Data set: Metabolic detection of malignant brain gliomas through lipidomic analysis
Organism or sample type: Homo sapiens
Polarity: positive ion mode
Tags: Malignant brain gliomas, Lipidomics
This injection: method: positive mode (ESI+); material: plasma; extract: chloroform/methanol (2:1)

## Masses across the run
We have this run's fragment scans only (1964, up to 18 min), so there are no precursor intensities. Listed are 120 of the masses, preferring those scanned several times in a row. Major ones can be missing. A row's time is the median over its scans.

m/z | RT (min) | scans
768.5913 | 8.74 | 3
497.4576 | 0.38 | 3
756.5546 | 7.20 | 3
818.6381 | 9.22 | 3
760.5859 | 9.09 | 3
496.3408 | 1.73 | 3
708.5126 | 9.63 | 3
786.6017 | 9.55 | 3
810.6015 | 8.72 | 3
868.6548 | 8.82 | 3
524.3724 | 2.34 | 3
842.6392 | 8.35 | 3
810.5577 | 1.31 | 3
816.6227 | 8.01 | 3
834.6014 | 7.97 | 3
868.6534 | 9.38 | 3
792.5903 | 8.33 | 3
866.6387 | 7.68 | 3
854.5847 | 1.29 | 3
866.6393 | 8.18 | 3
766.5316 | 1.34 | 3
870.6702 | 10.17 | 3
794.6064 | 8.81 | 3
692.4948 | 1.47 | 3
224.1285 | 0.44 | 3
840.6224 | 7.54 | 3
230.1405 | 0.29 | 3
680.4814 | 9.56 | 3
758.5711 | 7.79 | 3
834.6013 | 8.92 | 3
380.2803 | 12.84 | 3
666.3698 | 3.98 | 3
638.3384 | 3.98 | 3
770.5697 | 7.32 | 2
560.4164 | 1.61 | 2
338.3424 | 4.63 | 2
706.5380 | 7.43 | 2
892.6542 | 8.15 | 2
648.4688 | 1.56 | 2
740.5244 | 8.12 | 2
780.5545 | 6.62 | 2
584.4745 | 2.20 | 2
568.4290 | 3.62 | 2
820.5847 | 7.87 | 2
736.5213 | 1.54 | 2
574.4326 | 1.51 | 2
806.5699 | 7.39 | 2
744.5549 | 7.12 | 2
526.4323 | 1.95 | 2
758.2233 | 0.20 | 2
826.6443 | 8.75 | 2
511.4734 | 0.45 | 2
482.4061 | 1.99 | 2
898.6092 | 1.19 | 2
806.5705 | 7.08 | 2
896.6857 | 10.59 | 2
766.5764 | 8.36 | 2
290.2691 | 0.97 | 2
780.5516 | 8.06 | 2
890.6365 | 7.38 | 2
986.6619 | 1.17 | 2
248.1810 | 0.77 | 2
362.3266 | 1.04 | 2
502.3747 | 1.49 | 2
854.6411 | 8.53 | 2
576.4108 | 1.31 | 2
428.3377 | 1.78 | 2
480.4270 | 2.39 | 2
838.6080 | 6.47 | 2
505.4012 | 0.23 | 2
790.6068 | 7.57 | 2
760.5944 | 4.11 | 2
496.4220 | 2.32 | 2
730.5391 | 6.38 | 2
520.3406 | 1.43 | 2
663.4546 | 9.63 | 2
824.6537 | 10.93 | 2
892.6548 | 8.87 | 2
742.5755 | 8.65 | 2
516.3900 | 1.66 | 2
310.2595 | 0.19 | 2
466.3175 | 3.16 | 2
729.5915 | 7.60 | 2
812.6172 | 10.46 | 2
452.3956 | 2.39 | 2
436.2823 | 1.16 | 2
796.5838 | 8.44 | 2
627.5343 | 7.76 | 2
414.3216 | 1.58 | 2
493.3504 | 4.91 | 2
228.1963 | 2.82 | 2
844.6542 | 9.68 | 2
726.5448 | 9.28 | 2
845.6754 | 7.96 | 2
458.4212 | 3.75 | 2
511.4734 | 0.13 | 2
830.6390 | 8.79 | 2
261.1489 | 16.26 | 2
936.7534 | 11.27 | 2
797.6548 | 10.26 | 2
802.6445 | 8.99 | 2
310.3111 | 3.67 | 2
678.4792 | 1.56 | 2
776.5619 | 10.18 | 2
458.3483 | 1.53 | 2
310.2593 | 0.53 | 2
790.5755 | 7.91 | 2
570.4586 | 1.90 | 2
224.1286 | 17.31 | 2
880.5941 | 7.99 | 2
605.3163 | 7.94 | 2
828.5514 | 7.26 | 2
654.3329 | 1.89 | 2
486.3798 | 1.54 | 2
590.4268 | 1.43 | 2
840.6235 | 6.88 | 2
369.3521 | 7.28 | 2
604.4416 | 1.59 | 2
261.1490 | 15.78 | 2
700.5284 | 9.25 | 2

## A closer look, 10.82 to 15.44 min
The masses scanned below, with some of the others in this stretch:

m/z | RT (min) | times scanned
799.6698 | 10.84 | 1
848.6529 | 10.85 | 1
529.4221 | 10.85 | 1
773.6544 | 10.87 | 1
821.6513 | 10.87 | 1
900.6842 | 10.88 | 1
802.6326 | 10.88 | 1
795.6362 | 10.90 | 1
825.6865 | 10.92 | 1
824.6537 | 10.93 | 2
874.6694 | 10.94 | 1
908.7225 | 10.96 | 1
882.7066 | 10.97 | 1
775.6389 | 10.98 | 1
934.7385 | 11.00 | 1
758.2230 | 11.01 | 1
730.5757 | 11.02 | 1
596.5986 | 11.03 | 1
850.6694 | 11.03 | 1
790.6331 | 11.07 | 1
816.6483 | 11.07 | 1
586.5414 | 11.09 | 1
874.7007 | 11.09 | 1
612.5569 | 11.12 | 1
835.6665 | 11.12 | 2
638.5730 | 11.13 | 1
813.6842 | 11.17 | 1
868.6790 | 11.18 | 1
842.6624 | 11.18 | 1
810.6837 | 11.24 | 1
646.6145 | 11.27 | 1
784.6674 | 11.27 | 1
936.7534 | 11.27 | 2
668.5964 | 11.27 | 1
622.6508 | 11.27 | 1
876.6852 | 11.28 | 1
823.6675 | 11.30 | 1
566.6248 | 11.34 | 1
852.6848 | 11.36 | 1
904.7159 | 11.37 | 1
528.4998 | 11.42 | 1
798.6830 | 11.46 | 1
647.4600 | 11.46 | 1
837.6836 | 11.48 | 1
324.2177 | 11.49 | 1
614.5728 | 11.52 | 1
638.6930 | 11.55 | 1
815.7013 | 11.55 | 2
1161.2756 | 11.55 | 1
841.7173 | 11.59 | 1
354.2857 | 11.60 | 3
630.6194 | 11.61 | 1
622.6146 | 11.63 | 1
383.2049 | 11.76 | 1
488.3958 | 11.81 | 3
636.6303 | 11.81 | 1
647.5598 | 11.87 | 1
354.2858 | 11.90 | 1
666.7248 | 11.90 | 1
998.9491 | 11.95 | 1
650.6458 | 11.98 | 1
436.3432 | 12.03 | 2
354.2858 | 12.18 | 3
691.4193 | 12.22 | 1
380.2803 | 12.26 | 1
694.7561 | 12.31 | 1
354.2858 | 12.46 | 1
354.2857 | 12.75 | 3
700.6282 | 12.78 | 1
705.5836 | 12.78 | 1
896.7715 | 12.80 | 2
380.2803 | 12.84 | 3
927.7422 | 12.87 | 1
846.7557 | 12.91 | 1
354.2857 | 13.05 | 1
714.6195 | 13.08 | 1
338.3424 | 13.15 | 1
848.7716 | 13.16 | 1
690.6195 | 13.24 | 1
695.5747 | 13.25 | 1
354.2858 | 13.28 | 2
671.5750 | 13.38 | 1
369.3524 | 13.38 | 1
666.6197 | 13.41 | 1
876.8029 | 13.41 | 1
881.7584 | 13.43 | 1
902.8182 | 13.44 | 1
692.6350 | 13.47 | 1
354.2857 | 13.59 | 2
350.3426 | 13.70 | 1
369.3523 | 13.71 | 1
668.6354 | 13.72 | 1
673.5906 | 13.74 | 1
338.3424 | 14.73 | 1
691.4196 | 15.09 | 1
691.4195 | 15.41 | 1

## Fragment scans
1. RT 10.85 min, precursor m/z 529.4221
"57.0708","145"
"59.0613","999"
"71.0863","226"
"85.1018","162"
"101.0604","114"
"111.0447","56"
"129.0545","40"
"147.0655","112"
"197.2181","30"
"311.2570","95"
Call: Composition C29H57N2O6+; not identified further. Another ion of the same compound would help confirm this. (p = 0.97).
Fragment ions: 57.0708 = C4H9+ | 59.0613 = C2H7N2+ | 71.0863 = C5H11+ | 85.1018 = C6H13+ | 101.0604 = C5H9O2+ | 111.0447 = C6H7O2+ | 129.0545 = C6H9O3+ | 147.0655 = C6H11O4+

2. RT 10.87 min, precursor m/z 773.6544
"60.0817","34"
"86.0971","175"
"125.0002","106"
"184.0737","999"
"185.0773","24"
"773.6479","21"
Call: Fragments are those of a sphingomyelin. Mass fits SM 39:1;O2, C44H89N2O6P, as [M+H]+.
Fragment ions: 86.0971 = C5H12N+ | 125.0002 = C2H6O4P+ | 184.0737 = C5H15NO4P+

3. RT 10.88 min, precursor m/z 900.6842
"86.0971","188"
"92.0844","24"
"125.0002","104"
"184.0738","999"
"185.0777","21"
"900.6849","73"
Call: Composition C54H95NO7P+; not identified further. (p = 0.93). Likely class: Glycerophospholipids.
Fragment ions: 86.0971 = C5H12N+ | 125.0002 = C2H6O4P+ | 184.0738 = C5H15NO4P+ | 900.6849 = C54H95NO7P+ (precursor)

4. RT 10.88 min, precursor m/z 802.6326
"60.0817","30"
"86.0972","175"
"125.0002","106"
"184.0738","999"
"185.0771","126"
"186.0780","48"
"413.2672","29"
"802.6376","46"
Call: Fragments are those of a phosphatidylcholine. Mass fits PC 37:1, C45H88NO8P, as [M+H]+.
Fragment ions: 86.0972 = C5H12N+ | 125.0002 = C2H6O4P+ | 184.0738 = C5H15NO4P+ | 802.6376 = C45H89NO8P+ (precursor)

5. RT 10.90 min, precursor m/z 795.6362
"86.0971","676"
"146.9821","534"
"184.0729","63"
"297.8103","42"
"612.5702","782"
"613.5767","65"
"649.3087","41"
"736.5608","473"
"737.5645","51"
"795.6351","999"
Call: Elutes with scan 2, and together they fit one molecule, C44H89N2O6P, as [M+H]+ there and [M+Na]+ here. The ion is then C44H89N2NaO6P+.
Fragment ions: 86.0971 = C5H12N+ | 146.9821 = C2H5NaO4P+ | 612.5702 = C39H75NNaO2+ (C5H14NO4P lost) | 795.6351 = C44H89N2NaO6P+ (precursor)

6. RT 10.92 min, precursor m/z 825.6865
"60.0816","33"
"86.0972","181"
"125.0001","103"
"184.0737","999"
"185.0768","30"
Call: Composition C48H94N2O6P+; not identified further. (p = 0.99).
Fragment ions: 86.0972 = C5H12N+ | 125.0001 = C2H6O4P+ | 184.0737 = C5H15NO4P+

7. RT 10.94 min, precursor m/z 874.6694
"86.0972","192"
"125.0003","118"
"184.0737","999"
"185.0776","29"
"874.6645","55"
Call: [M+H]+ of PC O-44:7, C52H92NO7P (rule-based lipid annotation).
Fragment ions: 86.0972 = C5H12N+ | 125.0003 = C2H6O4P+ | 184.0737 = C5H15NO4P+ | 874.6645 = C52H93NO7P+ (precursor)

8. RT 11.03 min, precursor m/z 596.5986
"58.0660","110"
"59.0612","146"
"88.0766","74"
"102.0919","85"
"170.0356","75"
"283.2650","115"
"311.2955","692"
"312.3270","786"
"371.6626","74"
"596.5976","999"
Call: Composition C38H78NO3+; not identified further. (p = 0.99).
Fragment ions: 58.0660 = C3H8N+ | 88.0766 = C4H10NO+ | 102.0919 = C5H12NO+ | 283.2650 = C18H35O2+ | 311.2955 = C20H39O2+ | 312.3270 = C20H42NO+ | 596.5976 = C38H78NO3+ (precursor)

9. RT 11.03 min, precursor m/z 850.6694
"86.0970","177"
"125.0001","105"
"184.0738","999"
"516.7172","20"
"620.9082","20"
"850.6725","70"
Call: Lipid: PC O-42:5 (C50H92NO7P, [M+H]+).
Fragment ions: 86.0970 = C5H12N+ | 125.0001 = C2H6O4P+ | 184.0738 = C5H15NO4P+ | 850.6725 = C50H93NO7P+ (precursor)

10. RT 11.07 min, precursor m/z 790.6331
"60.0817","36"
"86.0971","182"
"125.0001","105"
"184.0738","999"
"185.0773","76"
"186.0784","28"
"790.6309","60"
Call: phosphatidylcholine; PC 36:0; C44H88NO8P; [M+H]+.
Fragment ions: 86.0971 = C5H12N+ | 125.0001 = C2H6O4P+ | 184.0738 = C5H15NO4P+ | 790.6309 = C44H89NO8P+ (precursor)

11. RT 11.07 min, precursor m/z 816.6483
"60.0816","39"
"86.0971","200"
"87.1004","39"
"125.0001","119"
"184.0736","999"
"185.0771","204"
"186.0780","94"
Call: PC 38:1, C46H90NO8P, [M+H]+; phosphatidylcholine by its class-specific fragments.
Fragment ions: 86.0971 = C5H12N+ | 125.0001 = C2H6O4P+ | 184.0736 = C5H15NO4P+

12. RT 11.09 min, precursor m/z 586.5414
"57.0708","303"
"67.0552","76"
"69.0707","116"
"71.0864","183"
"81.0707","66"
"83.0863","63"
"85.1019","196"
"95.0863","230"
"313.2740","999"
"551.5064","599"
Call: Lipid: DG 16:0_16:0 (C35H68O5, [M+NH4]+).
Fragment ions: 57.0708 = C4H9+ | 67.0552 = C5H7+ | 69.0707 = C5H9+ | 71.0864 = C5H11+ | 81.0707 = C6H9+ | 83.0863 = C6H11+ | 85.1019 = C6H13+ | 95.0863 = C7H11+ | 551.5064 = C35H67O4+ (H2O + NH3 lost)

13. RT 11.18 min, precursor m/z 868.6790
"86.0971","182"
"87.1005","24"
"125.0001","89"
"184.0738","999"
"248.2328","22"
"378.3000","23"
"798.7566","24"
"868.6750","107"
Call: Level 3: PC 42:3 | C50H94NO8P | [M+H]+.
Fragment ions: 86.0971 = C5H12N+ | 125.0001 = C2H6O4P+ | 184.0738 = C5H15NO4P+ | 868.6750 = C50H95NO8P+ (precursor)

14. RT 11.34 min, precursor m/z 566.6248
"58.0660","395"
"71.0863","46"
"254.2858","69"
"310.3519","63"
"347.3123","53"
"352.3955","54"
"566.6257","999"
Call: Composition C38H80NO+; not identified further. (p = 0.95).
Fragment ions: 58.0660 = C3H8N+ | 71.0863 = C5H11+ | 254.2858 = C17H36N+ | 352.3955 = C24H50N+ | 566.6257 = C38H80NO+ (precursor)

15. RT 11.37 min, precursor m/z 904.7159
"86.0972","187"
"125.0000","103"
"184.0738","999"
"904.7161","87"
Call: C54H99NO7P+; most likely C54H98NO7P as [M+H]+. No structure assigned. (p = 0.88).
Fragment ions: 86.0972 = C5H12N+ | 125.0000 = C2H6O4P+ | 184.0738 = C5H15NO4P+ | 904.7161 = C54H99NO7P+ (precursor)

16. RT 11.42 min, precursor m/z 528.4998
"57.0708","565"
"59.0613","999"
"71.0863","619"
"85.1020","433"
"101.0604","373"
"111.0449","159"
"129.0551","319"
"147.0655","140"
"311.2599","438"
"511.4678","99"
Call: C32H66NO4+; most likely C32H62O4 as [M+NH4]+. No structure assigned. (p = 0.91). Likely class: Fatty Acyls.
Fragment ions: 57.0708 = C4H9+ | 71.0863 = C5H11+ | 85.1020 = C6H13+ | 101.0604 = C5H9O2+ | 111.0449 = C6H7O2+ | 129.0551 = C6H9O3+ | 147.0655 = C6H11O4+
Chance of each structure for C32H62O4 [M+NH4]+: bis(11-methyldodecyl) hexanedioate, CC(C)CCCCCCCCCCOC(=O)CCCCC(=O)OCCCCCCCCCCC(C)C (16%) | ditridecyl hexanedioate, CCCCCCCCCCCCCOC(=O)CCCCC(=O)OCCCCCCCCCCCCC (12%) | not listed (72%)

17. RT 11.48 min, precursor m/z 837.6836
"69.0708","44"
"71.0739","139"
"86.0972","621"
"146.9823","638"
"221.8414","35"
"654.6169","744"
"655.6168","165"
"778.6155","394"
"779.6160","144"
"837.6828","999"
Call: Composition C47H95N2NaO6P+; not identified further. (p = 0.98). Likely class: Sphingolipids.
Fragment ions: 69.0708 = C5H9+ | 86.0972 = C5H12N+ | 146.9823 = C2H5NaO4P+ | 778.6155 = C44H86NNaO6P+ (C3H9N lost) | 837.6828 = C47H95N2NaO6P+ (precursor)

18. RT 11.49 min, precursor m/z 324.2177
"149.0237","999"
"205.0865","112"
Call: Tentatively 2-O-(3-methylbutyl) 1-O-pentyl benzene-1,2-dicarboxylate, CCCCCOC(=O)c1ccccc1C(=O)OCCC(C)C or a related isomer (C18H26O4, [M+NH4]+). (p = 0.51). Likely class: Benzene and substituted derivatives.
Fragment ions: 149.0237 = C8H5O3+

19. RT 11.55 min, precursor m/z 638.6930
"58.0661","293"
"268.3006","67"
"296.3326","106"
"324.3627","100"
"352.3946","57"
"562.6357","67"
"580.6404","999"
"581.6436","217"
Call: Ranked ion formulas (unconfirmed): C41H88N3O+, score 0.14.

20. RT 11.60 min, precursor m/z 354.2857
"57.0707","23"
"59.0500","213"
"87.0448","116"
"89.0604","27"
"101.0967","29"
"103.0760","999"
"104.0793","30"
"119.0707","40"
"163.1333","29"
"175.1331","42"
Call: C17H40NO6+; most likely C17H36O6 as [M+NH4]+. No structure assigned. (p = 0.95). Likely class: Organooxygen compounds.
Fragment ions: 59.0500 = C3H7O+ | 87.0448 = C4H7O2+ | 103.0760 = C5H11O2+ | 175.1331 = C9H19O3+
Chance of each structure for C17H36O6 [M+NH4]+: CCCCOCCOCCOCOCCOCCOCCCC (42%) | not listed (58%)

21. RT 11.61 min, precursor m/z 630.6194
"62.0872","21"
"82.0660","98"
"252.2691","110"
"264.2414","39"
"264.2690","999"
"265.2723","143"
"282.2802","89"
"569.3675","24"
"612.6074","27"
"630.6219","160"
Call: The fragments point to ceramide: Cer 18:1;O2/24:1, C42H81NO3, [M+H-H2O]+.
Fragment ions: 82.0660 = C5H8N+ | 252.2691 = C17H34N+ | 264.2690 = C18H34N+ | 282.2802 = C18H36NO+ | 630.6219 = C42H80NO2+ (precursor)

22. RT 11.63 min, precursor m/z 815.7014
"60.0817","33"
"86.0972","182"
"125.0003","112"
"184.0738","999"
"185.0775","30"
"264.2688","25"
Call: Fragments are those of a sphingomyelin. Mass fits SM 42:1;O2, C47H95N2O6P, as [M+H]+.
Fragment ions: 86.0972 = C5H12N+ | 125.0003 = C2H6O4P+ | 184.0738 = C5H15NO4P+

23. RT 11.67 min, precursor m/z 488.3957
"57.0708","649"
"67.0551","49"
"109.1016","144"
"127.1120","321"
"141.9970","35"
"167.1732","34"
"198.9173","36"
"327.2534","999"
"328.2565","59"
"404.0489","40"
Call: Best ion formula, uncertain: C27H54NO6+.
Fragment ions: 57.0708 = C4H9+ | 67.0551 = C5H7+ | 109.1016 = C8H13+ | 127.1120 = C8H15O+

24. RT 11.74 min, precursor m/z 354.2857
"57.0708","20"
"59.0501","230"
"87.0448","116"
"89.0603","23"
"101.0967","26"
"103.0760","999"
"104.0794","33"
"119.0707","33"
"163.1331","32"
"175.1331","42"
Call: C17H40NO6+; most likely C17H36O6 as [M+NH4]+. No structure assigned. (p = 0.95). Likely class: Organooxygen compounds.
Fragment ions: 59.0501 = C3H7O+ | 87.0448 = C4H7O2+ | 103.0760 = C5H11O2+ | 175.1331 = C9H19O3+
Chance of each structure for C17H36O6 [M+NH4]+: CCCCOCCOCCOCOCCOCCOCCCC (42%) | not listed (58%)

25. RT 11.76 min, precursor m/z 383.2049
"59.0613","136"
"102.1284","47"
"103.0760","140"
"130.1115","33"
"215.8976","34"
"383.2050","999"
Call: Composition C18H32NaO7+; not identified further. Another ion of the same compound would help confirm this.

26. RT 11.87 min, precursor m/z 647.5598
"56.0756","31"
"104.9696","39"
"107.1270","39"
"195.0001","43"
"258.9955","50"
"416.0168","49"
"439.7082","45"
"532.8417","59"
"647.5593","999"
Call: Composition C39H76NaO5+; not identified further. This scan alone may not settle the call.

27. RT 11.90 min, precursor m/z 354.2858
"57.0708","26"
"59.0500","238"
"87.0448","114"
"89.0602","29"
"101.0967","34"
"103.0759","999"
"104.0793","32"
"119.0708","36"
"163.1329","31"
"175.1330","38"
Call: C17H40NO6+; most likely C17H36O6 as [M+NH4]+. No structure assigned. (p = 0.95). Likely class: Organooxygen compounds.
Fragment ions: 59.0500 = C3H7O+ | 87.0448 = C4H7O2+ | 103.0759 = C5H11O2+
Chance of each structure for C17H36O6 [M+NH4]+: CCCCOCCOCCOCOCCOCCOCCCC (42%) | not listed (58%)

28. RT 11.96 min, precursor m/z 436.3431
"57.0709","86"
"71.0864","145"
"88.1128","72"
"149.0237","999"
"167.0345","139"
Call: C26H46NO4+; most likely C26H42O4 as [M+NH4]+. No structure assigned. (p = 0.95). Likely class: Benzene and substituted derivatives.
Fragment ions: 57.0709 = C4H9+ | 71.0864 = C5H11+ | 149.0237 = C8H5O3+ | 167.0345 = C8H7O4+

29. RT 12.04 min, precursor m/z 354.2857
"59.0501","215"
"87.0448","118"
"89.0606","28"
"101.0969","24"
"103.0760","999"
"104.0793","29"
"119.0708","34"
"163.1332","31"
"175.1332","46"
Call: C17H40NO6+; most likely C17H36O6 as [M+NH4]+. No structure assigned. (p = 0.95). Likely class: Organooxygen compounds.
Fragment ions: 59.0501 = C3H7O+ | 87.0448 = C4H7O2+ | 103.0760 = C5H11O2+ | 175.1332 = C9H19O3+
Chance of each structure for C17H36O6 [M+NH4]+: CCCCOCCOCCOCOCCOCCOCCCC (42%) | not listed (58%)

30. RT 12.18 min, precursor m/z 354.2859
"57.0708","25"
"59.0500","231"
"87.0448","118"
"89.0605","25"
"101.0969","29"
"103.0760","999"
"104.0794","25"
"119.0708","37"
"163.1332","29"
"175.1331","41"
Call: C17H40NO6+; most likely C17H36O6 as [M+NH4]+. No structure assigned. (p = 0.95). Likely class: Organooxygen compounds.
Fragment ions: 59.0500 = C3H7O+ | 87.0448 = C4H7O2+ | 103.0760 = C5H11O2+ | 175.1331 = C9H19O3+
Chance of each structure for C17H36O6 [M+NH4]+: CCCCOCCOCCOCOCCOCCOCCCC (42%) | not listed (58%)

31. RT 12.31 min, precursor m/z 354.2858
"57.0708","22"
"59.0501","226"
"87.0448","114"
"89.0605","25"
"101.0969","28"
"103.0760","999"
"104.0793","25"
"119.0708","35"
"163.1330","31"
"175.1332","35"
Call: C17H40NO6+; most likely C17H36O6 as [M+NH4]+. No structure assigned. (p = 0.95). Likely class: Organooxygen compounds.
Fragment ions: 59.0501 = C3H7O+ | 87.0448 = C4H7O2+ | 103.0760 = C5H11O2+
Chance of each structure for C17H36O6 [M+NH4]+: CCCCOCCOCCOCOCCOCCOCCCC (42%) | not listed (58%)

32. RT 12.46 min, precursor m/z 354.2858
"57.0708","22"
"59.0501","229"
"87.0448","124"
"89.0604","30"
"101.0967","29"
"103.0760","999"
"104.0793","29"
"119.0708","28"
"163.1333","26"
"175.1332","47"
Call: C17H40NO6+; most likely C17H36O6 as [M+NH4]+. No structure assigned. (p = 0.95). Likely class: Organooxygen compounds.
Fragment ions: 59.0501 = C3H7O+ | 87.0448 = C4H7O2+ | 103.0760 = C5H11O2+ | 175.1332 = C9H19O3+
Chance of each structure for C17H36O6 [M+NH4]+: CCCCOCCOCCOCOCCOCCOCCCC (42%) | not listed (58%)

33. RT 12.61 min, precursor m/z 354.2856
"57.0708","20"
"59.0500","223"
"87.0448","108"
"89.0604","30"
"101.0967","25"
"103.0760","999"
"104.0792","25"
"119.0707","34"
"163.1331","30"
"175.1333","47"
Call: C17H40NO6+; most likely C17H36O6 as [M+NH4]+. No structure assigned. (p = 0.95). Likely class: Organooxygen compounds.
Fragment ions: 59.0500 = C3H7O+ | 87.0448 = C4H7O2+ | 103.0760 = C5H11O2+ | 175.1333 = C9H19O3+
Chance of each structure for C17H36O6 [M+NH4]+: CCCCOCCOCCOCOCCOCCOCCCC (42%) | not listed (58%)

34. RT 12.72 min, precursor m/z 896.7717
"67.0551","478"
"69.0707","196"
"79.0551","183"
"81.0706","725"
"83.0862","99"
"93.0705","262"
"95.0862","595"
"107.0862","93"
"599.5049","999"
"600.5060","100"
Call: Level 3: TG 54:6 | C57H98O6 | [M+NH4]+.
Fragment ions: 67.0551 = C5H7+ | 69.0707 = C5H9+ | 79.0551 = C6H7+ | 81.0706 = C6H9+ | 83.0862 = C6H11+ | 93.0705 = C7H9+ | 95.0862 = C7H11+ | 107.0862 = C8H11+ | 599.5049 = C39H67O4+

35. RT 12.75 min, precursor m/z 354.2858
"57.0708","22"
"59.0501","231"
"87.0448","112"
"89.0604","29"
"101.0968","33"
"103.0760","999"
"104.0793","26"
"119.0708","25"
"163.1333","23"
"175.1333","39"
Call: C17H40NO6+; most likely C17H36O6 as [M+NH4]+. No structure assigned. (p = 0.95). Likely class: Organooxygen compounds.
Fragment ions: 59.0501 = C3H7O+ | 87.0448 = C4H7O2+ | 103.0760 = C5H11O2+
Chance of each structure for C17H36O6 [M+NH4]+: CCCCOCCOCCOCOCCOCCOCCCC (42%) | not listed (58%)

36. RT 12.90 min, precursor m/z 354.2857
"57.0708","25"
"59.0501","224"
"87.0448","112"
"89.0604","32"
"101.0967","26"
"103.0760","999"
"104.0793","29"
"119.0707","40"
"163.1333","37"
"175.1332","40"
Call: C17H40NO6+; most likely C17H36O6 as [M+NH4]+. No structure assigned. (p = 0.95). Likely class: Organooxygen compounds.
Fragment ions: 59.0501 = C3H7O+ | 87.0448 = C4H7O2+ | 103.0760 = C5H11O2+ | 119.0707 = C5H11O3+
Chance of each structure for C17H36O6 [M+NH4]+: CCCCOCCOCCOCOCCOCCOCCCC (42%) | not listed (58%)

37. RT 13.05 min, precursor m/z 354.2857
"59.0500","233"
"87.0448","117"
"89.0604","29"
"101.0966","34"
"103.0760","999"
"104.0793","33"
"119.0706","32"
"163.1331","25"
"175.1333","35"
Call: C17H40NO6+; most likely C17H36O6 as [M+NH4]+. No structure assigned. (p = 0.95). Likely class: Organooxygen compounds.
Fragment ions: 59.0500 = C3H7O+ | 87.0448 = C4H7O2+ | 103.0760 = C5H11O2+
Chance of each structure for C17H36O6 [M+NH4]+: CCCCOCCOCCOCOCCOCCOCCCC (42%) | not listed (58%)

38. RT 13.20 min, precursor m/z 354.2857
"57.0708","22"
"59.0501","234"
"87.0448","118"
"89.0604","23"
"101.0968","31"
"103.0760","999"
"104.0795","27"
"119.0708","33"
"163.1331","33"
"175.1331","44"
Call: C17H40NO6+; most likely C17H36O6 as [M+NH4]+. No structure assigned. (p = 0.95). Likely class: Organooxygen compounds.
Fragment ions: 59.0501 = C3H7O+ | 87.0448 = C4H7O2+ | 103.0760 = C5H11O2+ | 175.1331 = C9H19O3+
Chance of each structure for C17H36O6 [M+NH4]+: CCCCOCCOCCOCOCCOCCOCCCC (42%) | not listed (58%)

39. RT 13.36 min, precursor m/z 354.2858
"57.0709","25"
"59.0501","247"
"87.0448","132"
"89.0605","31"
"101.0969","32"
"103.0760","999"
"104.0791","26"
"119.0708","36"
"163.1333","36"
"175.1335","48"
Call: C17H40NO6+; most likely C17H36O6 as [M+NH4]+. No structure assigned. (p = 0.95). Likely class: Organooxygen compounds.
Fragment ions: 59.0501 = C3H7O+ | 87.0448 = C4H7O2+ | 103.0760 = C5H11O2+ | 175.1335 = C9H19O3+
Chance of each structure for C17H36O6 [M+NH4]+: CCCCOCCOCCOCOCCOCCOCCCC (42%) | not listed (58%)

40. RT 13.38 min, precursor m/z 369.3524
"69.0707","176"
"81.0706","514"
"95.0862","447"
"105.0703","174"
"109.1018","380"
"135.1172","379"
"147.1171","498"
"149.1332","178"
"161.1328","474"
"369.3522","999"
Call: Composition C27H45+; not identified further. (p = 1.00). Likely class: Steroids and steroid derivatives. May be an in-source fragment.
Fragment ions: 69.0707 = C5H9+ | 81.0706 = C6H9+ | 95.0862 = C7H11+ | 105.0703 = C8H9+ | 109.1018 = C8H13+ | 135.1172 = C10H15+ | 147.1171 = C11H15+ | 149.1332 = C11H17+ | 161.1328 = C12H17+ | 369.3522 = C27H45+ (precursor)

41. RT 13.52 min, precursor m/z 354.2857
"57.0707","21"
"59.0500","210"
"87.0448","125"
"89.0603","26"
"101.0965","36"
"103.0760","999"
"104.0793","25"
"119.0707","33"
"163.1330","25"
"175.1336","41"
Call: C17H40NO6+; most likely C17H36O6 as [M+NH4]+. No structure assigned. (p = 0.95). Likely class: Organooxygen compounds.
Fragment ions: 59.0500 = C3H7O+ | 87.0448 = C4H7O2+ | 103.0760 = C5H11O2+ | 175.1336 = C9H19O3+
Chance of each structure for C17H36O6 [M+NH4]+: CCCCOCCOCCOCOCCOCCOCCCC (42%) | not listed (58%)

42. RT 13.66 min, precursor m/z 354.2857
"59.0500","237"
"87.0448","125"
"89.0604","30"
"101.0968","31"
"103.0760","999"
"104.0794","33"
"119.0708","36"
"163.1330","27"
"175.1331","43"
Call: C17H40NO6+; most likely C17H36O6 as [M+NH4]+. No structure assigned. (p = 0.95). Likely class: Organooxygen compounds.
Fragment ions: 59.0500 = C3H7O+ | 87.0448 = C4H7O2+ | 103.0760 = C5H11O2+ | 175.1331 = C9H19O3+
Chance of each structure for C17H36O6 [M+NH4]+: CCCCOCCOCCOCOCCOCCOCCCC (42%) | not listed (58%)

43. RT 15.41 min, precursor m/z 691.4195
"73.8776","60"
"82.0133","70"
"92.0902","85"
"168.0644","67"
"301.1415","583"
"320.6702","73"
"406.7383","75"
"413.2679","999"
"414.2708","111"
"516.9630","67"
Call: C40H60NaO8+; most likely C40H60O8 as [M+Na]+. No structure assigned. (p = 0.91).
Fragment ions: 413.2679 = C24H38NaO4+
Chance of each structure for C40H60O8 [M+Na]+: CCC(C)C(=O)c1c(O)c(CC=C(C)C)c(O)c(C(CCCCC(C)C)c2c(O)c(CC=C(C)C)c(O)c(C(O)C(C)CC)c2O)c1O (in silico) (20%) | not listed (80%)

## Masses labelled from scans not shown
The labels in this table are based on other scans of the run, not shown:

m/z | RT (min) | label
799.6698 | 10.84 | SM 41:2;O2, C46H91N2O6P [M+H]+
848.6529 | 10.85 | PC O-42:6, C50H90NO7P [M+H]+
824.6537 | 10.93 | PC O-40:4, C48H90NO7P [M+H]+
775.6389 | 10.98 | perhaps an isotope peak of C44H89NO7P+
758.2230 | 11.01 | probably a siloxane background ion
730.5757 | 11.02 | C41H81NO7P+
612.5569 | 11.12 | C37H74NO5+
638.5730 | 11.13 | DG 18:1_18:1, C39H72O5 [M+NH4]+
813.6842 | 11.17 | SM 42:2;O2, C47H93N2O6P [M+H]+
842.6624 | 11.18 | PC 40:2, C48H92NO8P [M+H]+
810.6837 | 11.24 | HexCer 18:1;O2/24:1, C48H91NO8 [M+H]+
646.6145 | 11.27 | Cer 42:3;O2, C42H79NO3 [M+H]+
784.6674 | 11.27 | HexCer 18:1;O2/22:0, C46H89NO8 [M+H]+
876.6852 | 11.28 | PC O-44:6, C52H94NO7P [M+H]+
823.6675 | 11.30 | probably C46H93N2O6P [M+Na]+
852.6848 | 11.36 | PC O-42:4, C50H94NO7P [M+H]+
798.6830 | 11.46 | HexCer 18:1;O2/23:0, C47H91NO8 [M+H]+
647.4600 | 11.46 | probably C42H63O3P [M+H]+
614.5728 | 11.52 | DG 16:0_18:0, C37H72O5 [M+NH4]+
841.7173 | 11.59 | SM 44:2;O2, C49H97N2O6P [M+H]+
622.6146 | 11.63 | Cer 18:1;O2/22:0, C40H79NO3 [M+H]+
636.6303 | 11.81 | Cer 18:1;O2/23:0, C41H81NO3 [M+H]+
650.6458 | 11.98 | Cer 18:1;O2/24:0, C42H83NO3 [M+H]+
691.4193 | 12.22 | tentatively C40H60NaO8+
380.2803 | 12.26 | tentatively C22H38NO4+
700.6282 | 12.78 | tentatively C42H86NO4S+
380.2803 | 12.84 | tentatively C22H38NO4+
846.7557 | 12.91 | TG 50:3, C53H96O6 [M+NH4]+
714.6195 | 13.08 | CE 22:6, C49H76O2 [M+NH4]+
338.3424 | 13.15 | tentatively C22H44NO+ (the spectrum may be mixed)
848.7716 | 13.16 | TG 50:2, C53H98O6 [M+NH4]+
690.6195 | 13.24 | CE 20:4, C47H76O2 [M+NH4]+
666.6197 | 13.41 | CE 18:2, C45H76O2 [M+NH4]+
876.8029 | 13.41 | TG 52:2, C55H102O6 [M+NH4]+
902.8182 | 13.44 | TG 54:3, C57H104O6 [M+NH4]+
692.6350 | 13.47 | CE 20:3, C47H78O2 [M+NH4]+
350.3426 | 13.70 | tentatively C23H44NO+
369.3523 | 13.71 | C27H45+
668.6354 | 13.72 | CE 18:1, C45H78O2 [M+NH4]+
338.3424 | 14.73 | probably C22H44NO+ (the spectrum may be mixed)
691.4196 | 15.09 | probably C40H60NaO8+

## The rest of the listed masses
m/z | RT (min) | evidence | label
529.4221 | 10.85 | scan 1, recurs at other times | probably C29H57N2O6+ (perhaps background, or a peak's tail)
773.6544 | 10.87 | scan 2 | SM 39:1;O2, C44H89N2O6P [M+H]+
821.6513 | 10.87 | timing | probably [M+Na]+ of the molecule that gives 799.6698 (SM 41:2;O2)
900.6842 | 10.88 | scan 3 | C54H95NO7P+
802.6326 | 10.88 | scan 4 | PC 37:1, C45H88NO8P [M+H]+
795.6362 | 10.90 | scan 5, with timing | probably [M+Na]+ of the molecule that gives 773.6544 (SM 39:1;O2)
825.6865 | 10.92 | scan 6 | C48H94N2O6P+
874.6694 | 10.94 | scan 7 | PC O-44:7, C52H92NO7P [M+H]+
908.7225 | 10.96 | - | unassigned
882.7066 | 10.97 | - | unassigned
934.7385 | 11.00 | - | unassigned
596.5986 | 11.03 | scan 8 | C38H78NO3+
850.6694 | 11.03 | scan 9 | PC O-42:5, C50H92NO7P [M+H]+
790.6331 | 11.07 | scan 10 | PC 36:0, C44H88NO8P [M+H]+
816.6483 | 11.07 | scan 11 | PC 38:1, C46H90NO8P [M+H]+
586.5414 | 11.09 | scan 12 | DG 16:0_16:0, C35H68O5 [M+NH4]+
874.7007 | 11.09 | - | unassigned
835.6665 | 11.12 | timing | probably [M+Na]+ of the molecule that gives 813.6842 (SM 42:2;O2)
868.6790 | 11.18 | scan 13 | PC 42:3, C50H94NO8P [M+H]+
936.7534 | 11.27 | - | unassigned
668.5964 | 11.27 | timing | probably [M+Na]+ of the molecule that gives 646.6145 (Cer 42:3;O2)
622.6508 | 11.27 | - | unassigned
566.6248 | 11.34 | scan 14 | C38H80NO+
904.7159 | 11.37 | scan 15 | probably C54H98NO7P [M+H]+
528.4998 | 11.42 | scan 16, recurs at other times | probably C32H62O4 [M+NH4]+ (perhaps background, or a peak's tail)
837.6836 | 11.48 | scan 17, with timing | probably [M+Na]+ of the molecule that gives 815.7013 (SM 42:1;O2)
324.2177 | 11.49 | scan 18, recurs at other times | tentatively 2-O-(3-methylbutyl) 1-O-pentyl benzene-1,2-dicarboxylate or an isomer, C18H26O4 [M+NH4]+, usually a lab contaminant (perhaps background, or a peak's tail)
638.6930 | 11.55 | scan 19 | unassigned
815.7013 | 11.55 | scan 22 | SM 42:1;O2, C47H95N2O6P [M+H]+
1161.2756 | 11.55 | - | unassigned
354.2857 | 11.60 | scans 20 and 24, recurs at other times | probably C17H36O6 [M+NH4]+ (perhaps background, or a peak's tail)
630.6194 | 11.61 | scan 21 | Cer 18:1;O2/24:1, C42H81NO3 [M+H-H2O]+
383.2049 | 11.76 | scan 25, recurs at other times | probably C18H32NaO7+ (perhaps background, or a peak's tail)
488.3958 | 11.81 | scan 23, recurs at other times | tentatively C27H54NO6+ (perhaps background, or a peak's tail)
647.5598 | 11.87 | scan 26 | probably C39H76NaO5+
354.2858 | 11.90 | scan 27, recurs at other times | probably C17H36O6 [M+NH4]+ (perhaps background, or a peak's tail)
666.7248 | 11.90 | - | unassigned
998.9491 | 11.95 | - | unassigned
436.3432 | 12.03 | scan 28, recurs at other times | probably C26H42O4 [M+NH4]+ (perhaps background, or a peak's tail)
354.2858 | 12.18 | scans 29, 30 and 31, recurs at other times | probably C17H36O6 [M+NH4]+ (perhaps background, or a peak's tail)
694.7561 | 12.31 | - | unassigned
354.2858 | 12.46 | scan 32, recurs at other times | probably C17H36O6 [M+NH4]+ (perhaps background, or a peak's tail)
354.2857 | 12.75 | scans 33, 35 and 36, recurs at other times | probably C17H36O6 [M+NH4]+ (perhaps background, or a peak's tail)
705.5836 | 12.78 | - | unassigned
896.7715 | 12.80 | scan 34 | TG 54:6, C57H98O6 [M+NH4]+
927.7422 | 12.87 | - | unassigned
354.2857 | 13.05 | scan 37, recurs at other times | probably C17H36O6 [M+NH4]+ (perhaps background, or a peak's tail)
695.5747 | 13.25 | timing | probably [M+Na]+ of the molecule that gives 690.6195 (CE 20:4)
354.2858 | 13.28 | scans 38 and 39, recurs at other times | probably C17H36O6 [M+NH4]+ (perhaps background, or a peak's tail)
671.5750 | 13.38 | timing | probably [M+Na]+ of the molecule that gives 666.6197 (CE 18:2)
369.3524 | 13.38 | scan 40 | C27H45+
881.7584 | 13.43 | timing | probably [M+Na]+ of the molecule that gives 876.8029 (TG 52:2)
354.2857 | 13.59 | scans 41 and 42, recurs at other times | probably C17H36O6 [M+NH4]+ (perhaps background, or a peak's tail)
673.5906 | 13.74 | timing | probably [M+Na]+ of the molecule that gives 668.6354 (CE 18:1)
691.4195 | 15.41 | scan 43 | probably C40H60O8 [M+Na]+

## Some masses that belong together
- At 10.84 min, 2 masses probably come from one molecule, SM 41:2;O2 (C46H91N2O6P): 799.6698 [M+H]+ and 821.6513 [M+Na]+.
- At 10.87 min, 2 masses probably come from one molecule, SM 39:1;O2 (C44H89N2O6P): 773.6544 [M+H]+ and 795.6362 [M+Na]+.
- At 11.17 min, 2 masses probably come from one molecule, SM 42:2;O2 (C47H93N2O6P): 813.6842 [M+H]+ and 835.6665 [M+Na]+.
- At 11.27 min, 2 masses probably come from one molecule, Cer 42:3;O2 (C42H79NO3): 646.6145 [M+H]+ and 668.5964 [M+Na]+.
- At 11.55 min, 2 masses probably come from one molecule, SM 42:1;O2 (C47H95N2O6P): 815.7013 [M+H]+ and 837.6836 [M+Na]+.
- At 13.24 min, 2 masses probably come from one molecule, CE 20:4 (C47H76O2): 690.6195 [M+NH4]+ and 695.5747 [M+Na]+.
- At 13.41 min, 2 masses probably come from one molecule, CE 18:2 (C45H76O2): 666.6197 [M+NH4]+ and 671.5750 [M+Na]+.
- At 13.41 min, 2 masses probably come from one molecule, TG 52:2 (C55H102O6): 876.8029 [M+NH4]+ and 881.7584 [M+Na]+.
- At 13.72 min, 2 masses probably come from one molecule, CE 18:1 (C45H78O2): 668.6354 [M+NH4]+ and 673.5906 [M+Na]+.